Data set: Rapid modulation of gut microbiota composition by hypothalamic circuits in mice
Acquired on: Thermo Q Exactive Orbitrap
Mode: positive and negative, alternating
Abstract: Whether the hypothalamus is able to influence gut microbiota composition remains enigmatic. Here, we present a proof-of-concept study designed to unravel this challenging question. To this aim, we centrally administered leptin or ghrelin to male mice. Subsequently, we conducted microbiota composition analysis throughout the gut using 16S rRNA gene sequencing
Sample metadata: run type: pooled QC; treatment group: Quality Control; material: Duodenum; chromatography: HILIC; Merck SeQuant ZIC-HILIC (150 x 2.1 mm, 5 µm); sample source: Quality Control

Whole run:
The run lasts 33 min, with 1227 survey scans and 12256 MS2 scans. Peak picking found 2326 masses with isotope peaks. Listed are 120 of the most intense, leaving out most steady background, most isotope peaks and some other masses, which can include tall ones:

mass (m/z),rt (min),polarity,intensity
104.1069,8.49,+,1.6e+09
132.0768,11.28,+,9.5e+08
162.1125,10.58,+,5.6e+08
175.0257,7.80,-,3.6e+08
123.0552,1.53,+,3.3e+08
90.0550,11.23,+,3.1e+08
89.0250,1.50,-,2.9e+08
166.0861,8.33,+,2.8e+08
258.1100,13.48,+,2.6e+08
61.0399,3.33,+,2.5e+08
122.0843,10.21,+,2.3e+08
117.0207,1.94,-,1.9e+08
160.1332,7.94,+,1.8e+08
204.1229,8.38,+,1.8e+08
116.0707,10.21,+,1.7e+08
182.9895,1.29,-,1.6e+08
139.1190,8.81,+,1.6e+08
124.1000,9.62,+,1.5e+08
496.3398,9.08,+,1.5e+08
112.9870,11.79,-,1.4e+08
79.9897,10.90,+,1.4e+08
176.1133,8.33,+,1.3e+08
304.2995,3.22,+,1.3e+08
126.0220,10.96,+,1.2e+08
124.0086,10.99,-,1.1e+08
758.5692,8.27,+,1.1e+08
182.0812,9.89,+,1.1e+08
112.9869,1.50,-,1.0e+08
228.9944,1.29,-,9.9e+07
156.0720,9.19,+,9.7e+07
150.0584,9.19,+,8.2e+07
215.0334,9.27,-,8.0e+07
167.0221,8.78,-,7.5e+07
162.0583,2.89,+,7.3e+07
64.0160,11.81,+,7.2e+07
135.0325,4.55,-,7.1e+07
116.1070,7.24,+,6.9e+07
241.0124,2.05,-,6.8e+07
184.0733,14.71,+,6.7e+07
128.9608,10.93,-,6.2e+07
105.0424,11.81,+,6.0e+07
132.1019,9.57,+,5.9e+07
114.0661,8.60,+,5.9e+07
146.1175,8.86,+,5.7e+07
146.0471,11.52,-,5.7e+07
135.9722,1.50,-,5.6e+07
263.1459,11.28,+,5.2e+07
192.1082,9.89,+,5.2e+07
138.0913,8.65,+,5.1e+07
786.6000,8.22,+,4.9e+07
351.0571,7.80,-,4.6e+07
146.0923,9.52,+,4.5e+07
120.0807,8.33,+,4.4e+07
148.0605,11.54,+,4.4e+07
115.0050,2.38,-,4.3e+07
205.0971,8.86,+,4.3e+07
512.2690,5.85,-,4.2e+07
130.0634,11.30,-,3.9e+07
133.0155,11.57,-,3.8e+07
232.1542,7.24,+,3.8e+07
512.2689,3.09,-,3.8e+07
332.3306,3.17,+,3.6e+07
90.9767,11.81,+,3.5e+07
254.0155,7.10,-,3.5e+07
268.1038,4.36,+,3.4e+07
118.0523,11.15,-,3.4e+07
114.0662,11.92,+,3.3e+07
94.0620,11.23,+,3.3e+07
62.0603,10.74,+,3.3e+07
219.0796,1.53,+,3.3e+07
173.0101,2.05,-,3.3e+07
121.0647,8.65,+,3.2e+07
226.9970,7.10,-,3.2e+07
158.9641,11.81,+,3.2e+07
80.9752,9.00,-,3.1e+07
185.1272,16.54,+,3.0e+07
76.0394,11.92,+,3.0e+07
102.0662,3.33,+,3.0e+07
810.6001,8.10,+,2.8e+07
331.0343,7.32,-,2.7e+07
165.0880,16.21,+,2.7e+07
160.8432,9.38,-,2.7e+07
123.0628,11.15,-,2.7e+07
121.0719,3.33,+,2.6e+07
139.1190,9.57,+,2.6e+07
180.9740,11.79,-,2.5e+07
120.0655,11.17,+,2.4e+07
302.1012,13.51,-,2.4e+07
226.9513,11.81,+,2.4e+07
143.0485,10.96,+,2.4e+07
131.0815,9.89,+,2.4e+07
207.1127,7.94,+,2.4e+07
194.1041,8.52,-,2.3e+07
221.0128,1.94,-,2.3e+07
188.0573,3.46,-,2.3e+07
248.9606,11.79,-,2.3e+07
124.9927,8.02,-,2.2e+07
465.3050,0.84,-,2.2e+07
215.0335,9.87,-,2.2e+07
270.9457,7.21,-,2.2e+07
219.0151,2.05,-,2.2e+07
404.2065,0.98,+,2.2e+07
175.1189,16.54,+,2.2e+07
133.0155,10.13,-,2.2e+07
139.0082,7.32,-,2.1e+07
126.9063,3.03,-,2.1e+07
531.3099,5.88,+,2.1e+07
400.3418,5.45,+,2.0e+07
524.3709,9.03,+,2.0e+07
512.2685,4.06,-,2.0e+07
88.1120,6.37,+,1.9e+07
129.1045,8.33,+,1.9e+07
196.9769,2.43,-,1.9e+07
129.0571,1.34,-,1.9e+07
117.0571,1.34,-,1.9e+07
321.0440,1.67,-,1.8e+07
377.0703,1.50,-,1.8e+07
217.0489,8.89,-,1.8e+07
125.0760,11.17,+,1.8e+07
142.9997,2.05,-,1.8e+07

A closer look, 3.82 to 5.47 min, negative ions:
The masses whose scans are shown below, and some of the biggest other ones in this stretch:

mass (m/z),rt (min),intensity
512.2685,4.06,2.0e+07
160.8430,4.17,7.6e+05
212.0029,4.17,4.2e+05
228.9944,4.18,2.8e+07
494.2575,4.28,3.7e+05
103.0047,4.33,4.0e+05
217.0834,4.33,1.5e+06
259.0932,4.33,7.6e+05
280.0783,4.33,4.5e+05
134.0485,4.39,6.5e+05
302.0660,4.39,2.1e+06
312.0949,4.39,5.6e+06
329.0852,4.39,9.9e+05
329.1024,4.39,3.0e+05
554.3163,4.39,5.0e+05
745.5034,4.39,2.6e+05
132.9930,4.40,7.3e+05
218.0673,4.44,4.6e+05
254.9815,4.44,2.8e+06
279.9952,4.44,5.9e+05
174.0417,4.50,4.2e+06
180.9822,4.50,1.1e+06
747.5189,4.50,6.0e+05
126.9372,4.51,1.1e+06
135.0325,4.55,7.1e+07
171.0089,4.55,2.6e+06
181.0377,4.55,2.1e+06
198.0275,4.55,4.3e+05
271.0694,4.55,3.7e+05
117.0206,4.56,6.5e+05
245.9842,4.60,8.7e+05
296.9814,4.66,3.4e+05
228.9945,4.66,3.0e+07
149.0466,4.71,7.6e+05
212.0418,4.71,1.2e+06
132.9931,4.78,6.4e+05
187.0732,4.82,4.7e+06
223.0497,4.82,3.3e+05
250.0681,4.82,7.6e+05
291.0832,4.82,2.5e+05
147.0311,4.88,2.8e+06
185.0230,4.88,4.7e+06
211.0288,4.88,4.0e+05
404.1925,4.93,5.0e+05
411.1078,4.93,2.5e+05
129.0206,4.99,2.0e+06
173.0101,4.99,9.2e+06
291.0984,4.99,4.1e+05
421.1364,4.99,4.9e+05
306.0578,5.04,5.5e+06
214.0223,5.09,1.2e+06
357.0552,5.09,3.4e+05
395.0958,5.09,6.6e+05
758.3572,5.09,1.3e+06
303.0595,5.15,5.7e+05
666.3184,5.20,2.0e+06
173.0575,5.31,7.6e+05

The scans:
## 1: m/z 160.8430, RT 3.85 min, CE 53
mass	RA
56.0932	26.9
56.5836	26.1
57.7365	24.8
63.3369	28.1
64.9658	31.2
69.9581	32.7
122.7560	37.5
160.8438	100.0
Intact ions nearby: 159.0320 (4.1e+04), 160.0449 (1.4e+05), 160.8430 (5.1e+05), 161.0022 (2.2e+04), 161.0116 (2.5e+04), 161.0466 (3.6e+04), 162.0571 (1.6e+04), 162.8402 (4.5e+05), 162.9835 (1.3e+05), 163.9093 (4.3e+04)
Reads as inorganic or metal-containing ion. A better scan would help confirm this. Estimated probability 0.77.

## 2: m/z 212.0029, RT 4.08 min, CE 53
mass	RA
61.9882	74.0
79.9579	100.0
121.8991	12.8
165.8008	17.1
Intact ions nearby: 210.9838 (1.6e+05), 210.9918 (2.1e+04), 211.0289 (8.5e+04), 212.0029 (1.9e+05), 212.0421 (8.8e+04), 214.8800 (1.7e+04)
Reads as inorganic or metal-containing ion. Estimated probability 0.65.

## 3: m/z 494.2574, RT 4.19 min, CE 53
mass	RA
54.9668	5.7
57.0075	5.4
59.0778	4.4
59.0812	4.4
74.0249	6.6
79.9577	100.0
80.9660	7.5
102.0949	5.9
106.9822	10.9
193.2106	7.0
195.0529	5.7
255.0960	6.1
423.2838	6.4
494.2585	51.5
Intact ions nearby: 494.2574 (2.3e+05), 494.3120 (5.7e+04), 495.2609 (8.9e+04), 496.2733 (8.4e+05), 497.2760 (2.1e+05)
Best ion formula, uncertain: C26H40NO6S-. Another ion of the same compound would help confirm this. Estimated probability 0.78.
Peak assignments:
  494.2585 C26H40NO6S- precursor
  80.9660 HO3S-
  74.0249 C2H4NO2-

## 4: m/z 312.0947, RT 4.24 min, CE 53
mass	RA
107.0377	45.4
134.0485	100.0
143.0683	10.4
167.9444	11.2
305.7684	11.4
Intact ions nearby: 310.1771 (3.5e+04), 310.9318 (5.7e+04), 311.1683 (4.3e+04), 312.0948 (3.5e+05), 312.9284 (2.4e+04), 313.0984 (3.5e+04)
Best ion formula, uncertain: C11H14N5O6-. Estimated probability 0.52.
Peak assignments:
  134.0485 C7H6N2O-•
  107.0377 C6H5NO-•

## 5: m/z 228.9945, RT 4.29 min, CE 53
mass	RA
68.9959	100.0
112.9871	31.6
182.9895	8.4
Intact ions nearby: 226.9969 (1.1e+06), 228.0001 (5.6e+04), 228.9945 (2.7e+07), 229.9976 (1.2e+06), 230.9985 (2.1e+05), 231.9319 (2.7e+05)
Best ion formula, uncertain: C4H3F6O4-. Estimated probability 0.84.
Peak assignments:
  182.9895 C3HF6O2-
  68.9959 CF3-

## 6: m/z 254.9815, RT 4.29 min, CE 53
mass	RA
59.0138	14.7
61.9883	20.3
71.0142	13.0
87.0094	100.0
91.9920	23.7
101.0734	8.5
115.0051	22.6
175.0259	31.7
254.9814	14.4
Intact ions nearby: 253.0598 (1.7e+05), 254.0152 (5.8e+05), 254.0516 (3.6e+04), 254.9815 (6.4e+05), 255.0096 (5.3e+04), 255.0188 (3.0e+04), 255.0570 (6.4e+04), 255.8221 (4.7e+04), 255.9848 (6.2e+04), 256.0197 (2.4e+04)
Best ion formula, uncertain: C6H7O9S-. A better scan would help confirm this. Estimated probability 0.82.
Peak assignments:
  254.9814 C6H7O9S- precursor
  175.0259 C6H7O6-
  87.0094 C3H3O3-
  71.0142 C3H3O2-
  59.0138 C2H3O2-

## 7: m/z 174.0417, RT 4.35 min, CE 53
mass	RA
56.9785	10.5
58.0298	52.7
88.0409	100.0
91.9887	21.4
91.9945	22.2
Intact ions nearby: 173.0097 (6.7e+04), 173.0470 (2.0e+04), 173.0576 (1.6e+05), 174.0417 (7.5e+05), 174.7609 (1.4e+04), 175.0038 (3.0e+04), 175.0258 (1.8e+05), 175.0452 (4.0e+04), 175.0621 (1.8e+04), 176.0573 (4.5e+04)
Losses from the precursor: C3H2O3 to 88.0409. Formula: undetermined. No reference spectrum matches.

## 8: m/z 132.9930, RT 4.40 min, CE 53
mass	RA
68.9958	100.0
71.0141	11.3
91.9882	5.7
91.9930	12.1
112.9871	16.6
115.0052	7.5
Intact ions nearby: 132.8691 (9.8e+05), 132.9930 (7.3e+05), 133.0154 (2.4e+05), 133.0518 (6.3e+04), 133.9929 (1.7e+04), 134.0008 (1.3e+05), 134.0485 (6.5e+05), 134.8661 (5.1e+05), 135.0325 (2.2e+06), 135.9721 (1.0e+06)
Formula: undetermined. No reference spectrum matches. The spectrum may be mixed.

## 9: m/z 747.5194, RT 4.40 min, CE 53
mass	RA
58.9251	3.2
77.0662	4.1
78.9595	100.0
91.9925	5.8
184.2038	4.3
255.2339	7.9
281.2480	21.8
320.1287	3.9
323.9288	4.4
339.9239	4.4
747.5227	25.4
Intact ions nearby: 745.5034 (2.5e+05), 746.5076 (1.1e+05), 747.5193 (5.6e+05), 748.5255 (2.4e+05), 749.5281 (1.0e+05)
Likely the lipid PA 36:1 (C39H75O8P, [M+HCOO]-). A better scan would help confirm this. Estimated probability 0.75.
Peak assignments:
  747.5227 C40H76O10P- precursor
  281.2480 C18H33O2-
  255.2339 C16H31O2-
  78.9595 O3P-

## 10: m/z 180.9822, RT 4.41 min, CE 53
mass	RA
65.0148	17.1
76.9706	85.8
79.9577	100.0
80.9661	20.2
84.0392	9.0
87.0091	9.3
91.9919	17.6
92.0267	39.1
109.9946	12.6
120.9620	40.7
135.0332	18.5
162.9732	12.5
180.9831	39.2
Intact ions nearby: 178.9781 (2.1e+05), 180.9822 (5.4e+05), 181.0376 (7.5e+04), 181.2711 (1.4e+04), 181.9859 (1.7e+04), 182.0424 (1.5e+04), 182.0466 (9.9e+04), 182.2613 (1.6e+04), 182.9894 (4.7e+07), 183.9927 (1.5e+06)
Reads as inorganic or metal-containing ion. Estimated probability 0.80.

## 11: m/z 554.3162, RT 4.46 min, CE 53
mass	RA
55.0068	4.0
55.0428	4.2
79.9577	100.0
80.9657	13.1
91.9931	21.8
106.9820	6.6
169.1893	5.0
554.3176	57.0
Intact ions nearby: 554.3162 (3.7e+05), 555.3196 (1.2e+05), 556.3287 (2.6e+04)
Likely formula C29H49NO7S ([M-H]-, ion C29H48NO7S-). Estimated probability 0.85. Likely class: Steroids and steroid derivatives. A better scan would help confirm this.
Peak assignments:
  554.3176 C29H48NO7S- precursor
  80.9657 HO3S-

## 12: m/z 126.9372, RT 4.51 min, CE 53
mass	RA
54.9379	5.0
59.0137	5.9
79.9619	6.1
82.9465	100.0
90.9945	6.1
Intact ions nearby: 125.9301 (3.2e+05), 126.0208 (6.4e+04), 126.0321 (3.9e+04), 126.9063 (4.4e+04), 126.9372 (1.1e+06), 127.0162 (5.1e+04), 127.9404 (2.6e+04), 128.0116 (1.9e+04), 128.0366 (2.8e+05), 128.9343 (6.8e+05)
Reads as inorganic or metal-containing ion. Estimated probability 0.65.

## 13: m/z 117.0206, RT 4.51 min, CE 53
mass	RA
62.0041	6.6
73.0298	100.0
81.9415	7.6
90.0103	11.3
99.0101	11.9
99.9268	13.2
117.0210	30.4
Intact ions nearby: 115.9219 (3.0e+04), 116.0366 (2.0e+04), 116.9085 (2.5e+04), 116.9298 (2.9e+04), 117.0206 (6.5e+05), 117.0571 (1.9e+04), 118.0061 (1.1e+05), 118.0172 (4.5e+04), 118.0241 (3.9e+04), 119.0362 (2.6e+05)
Best ion formula, uncertain: C5HN4-. Another ion of the same compound would help confirm this.

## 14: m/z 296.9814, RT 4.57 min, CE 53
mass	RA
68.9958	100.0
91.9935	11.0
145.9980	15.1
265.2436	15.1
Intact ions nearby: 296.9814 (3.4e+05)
Best ion formula, uncertain: C5H4F6NaO6-. Another ion of the same compound would help confirm this. Estimated probability 0.87.

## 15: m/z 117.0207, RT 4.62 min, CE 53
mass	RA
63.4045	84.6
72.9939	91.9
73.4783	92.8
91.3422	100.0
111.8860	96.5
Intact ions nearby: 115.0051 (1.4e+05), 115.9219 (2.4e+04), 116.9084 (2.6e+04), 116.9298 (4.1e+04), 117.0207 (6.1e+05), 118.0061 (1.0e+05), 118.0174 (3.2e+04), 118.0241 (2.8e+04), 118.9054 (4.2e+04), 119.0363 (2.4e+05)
Best ion formula, uncertain: C5HN4-. Another ion of the same compound would help confirm this. Much of the strong signal is not assigned to this ion.

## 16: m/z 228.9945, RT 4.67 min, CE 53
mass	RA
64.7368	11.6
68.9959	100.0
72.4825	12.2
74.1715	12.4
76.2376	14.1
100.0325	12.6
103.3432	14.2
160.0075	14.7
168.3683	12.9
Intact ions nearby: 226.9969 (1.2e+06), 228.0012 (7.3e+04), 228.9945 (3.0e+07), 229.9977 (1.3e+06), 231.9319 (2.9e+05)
Ion formula C4H3F6O4-; adduct and structure open. A better scan would help confirm this. Much of the strong signal is not assigned to this ion.

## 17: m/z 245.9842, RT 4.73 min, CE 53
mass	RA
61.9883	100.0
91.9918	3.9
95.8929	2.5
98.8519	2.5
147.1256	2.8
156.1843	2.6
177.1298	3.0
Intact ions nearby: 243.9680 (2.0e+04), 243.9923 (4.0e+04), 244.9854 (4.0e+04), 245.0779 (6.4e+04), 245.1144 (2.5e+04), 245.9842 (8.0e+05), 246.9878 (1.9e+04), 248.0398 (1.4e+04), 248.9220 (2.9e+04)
Formula candidates: C4H9NO7PS-, score 0.37. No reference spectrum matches.

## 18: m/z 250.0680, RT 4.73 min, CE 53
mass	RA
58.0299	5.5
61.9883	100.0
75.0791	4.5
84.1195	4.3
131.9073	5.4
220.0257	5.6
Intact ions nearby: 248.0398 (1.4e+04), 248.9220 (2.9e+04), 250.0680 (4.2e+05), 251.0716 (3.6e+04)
Formula candidates: C7H12N3O7-, score 0.73. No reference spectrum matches.

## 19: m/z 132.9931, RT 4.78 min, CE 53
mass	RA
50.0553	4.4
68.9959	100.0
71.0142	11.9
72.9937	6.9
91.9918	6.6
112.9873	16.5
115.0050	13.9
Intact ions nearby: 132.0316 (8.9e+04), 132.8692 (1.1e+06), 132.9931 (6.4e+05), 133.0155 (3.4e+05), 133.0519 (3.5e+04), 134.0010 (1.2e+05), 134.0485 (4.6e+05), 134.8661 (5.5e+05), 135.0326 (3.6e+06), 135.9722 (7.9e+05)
Formula: undetermined. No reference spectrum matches. The spectrum may be mixed.

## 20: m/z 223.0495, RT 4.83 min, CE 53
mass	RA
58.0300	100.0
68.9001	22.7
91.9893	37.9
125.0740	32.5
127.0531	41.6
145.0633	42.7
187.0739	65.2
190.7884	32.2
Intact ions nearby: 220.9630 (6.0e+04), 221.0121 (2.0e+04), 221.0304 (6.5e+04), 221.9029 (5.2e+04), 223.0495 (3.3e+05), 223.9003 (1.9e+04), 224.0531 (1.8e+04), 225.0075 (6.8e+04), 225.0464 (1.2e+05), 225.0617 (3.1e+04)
Losses from the precursor: HCl to 187.0739, H3PO4 to 125.0740. Formula: undetermined. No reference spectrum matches.

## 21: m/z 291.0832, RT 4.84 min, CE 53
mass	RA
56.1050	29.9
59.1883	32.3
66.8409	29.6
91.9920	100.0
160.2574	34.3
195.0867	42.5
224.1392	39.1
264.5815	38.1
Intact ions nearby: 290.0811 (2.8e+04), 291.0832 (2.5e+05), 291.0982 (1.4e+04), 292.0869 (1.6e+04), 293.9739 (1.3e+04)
Best ion formula, uncertain: C10H15N2O8-. A better scan would help confirm this. Much of the strong signal is not assigned to this ion.

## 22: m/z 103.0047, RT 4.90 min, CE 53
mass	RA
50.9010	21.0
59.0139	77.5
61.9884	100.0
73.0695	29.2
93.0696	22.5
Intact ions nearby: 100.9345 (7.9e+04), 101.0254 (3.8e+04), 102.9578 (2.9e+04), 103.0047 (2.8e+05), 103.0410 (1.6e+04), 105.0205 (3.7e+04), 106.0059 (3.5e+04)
Losses from the precursor: CO2 to 59.0139. Formula: undetermined. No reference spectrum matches.

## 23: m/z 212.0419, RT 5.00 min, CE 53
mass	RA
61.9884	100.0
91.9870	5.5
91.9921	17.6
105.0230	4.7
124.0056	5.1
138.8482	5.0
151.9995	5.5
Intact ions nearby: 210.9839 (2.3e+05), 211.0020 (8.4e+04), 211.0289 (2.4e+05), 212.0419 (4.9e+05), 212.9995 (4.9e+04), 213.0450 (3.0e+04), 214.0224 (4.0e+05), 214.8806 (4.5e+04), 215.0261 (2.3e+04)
Formula: undetermined. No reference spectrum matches.

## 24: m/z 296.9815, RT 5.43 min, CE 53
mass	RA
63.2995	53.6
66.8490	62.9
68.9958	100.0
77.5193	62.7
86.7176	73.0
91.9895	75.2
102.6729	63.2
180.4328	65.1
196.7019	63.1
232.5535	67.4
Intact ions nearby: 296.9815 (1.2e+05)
Best ion formula, uncertain: C5H4F6NaO6-. Another ion of the same compound would help confirm this. Much of the strong signal is not assigned to this ion.

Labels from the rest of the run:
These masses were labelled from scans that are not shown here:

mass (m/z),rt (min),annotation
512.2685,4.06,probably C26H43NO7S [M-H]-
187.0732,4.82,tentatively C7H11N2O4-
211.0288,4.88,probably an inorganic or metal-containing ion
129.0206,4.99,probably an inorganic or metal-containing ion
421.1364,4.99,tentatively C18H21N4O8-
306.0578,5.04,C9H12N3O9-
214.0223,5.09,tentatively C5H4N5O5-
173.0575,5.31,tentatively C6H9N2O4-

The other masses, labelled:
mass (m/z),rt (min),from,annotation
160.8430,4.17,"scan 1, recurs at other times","probably an inorganic or metal-containing ion (perhaps background, or a peak's tail)"
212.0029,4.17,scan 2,probably an inorganic or metal-containing ion
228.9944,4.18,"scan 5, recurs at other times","tentatively C4H3F6O4- (perhaps background, or a peak's tail)"
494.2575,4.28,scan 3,tentatively C26H40NO6S-
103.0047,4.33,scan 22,unassigned
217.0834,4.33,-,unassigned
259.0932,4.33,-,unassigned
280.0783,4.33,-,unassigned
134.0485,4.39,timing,probably an in-source fragment of the molecule that gives 312.0949 (tentatively C10H13N5O4)
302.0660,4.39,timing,probably [M+Cl]- of the molecule that gives 312.0949 (tentatively C10H13N5O4)
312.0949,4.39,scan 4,"tentatively C11H14N5O6-, which with 302.0660, 329.0852 and 134.0485 fits [M+HCOO]- of C10H13N5O4"
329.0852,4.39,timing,probably [M+NO3]- of the molecule that gives 312.0949 (tentatively C10H13N5O4)
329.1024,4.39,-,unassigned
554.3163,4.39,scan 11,probably C29H49NO7S [M-H]-
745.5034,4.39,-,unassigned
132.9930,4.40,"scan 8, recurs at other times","unassigned (perhaps background, or a peak's tail)"
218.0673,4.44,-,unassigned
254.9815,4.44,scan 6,tentatively C6H7O9S-
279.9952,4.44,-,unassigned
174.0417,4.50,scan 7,unassigned
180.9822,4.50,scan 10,probably an inorganic or metal-containing ion
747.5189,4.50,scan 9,"likely PA 36:1, C39H75O8P [M+HCOO]-"
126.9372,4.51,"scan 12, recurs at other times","probably an inorganic or metal-containing ion (perhaps background, or a peak's tail)"
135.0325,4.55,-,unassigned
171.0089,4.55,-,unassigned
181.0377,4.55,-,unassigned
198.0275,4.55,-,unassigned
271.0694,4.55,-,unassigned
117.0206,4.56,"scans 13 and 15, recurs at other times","tentatively C5HN4- (perhaps background, or a peak's tail)"
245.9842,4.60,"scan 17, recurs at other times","unassigned (perhaps background, or a peak's tail)"
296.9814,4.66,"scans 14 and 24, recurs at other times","tentatively C5H4F6NaO6- (perhaps background, or a peak's tail)"
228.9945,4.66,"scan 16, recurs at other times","probably C4H3F6O4- (the spectrum may be mixed) (perhaps background, or a peak's tail)"
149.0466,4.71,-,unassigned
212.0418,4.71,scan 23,unassigned
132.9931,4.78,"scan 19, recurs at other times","unassigned (perhaps background, or a peak's tail)"
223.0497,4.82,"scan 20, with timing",probably [M+Cl]- of the molecule that gives 187.0732 (tentatively C7H12N2O4)
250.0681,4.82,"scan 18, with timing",probably [M+NO3]- of the molecule that gives 187.0732 (tentatively C7H12N2O4)
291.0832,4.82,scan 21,tentatively C10H15N2O8- (the spectrum may be mixed)
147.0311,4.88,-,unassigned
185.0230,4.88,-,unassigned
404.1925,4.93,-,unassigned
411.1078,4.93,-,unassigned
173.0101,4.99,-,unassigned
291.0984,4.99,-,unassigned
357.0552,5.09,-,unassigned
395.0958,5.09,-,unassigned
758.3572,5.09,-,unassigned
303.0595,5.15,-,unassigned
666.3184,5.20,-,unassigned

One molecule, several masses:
- At 4.39 min, 4 masses probably come from one molecule, C10H13N5O4: 312.0949 [M+HCOO]-, 302.0660 [M+Cl]-, 329.0852 [M+NO3]- and 134.0485 fragment.
- At 4.82 min, 3 masses probably come from one molecule, C7H12N2O4: 187.0732 [M-H]-, 223.0497 [M+Cl]- and 250.0681 [M+NO3]-.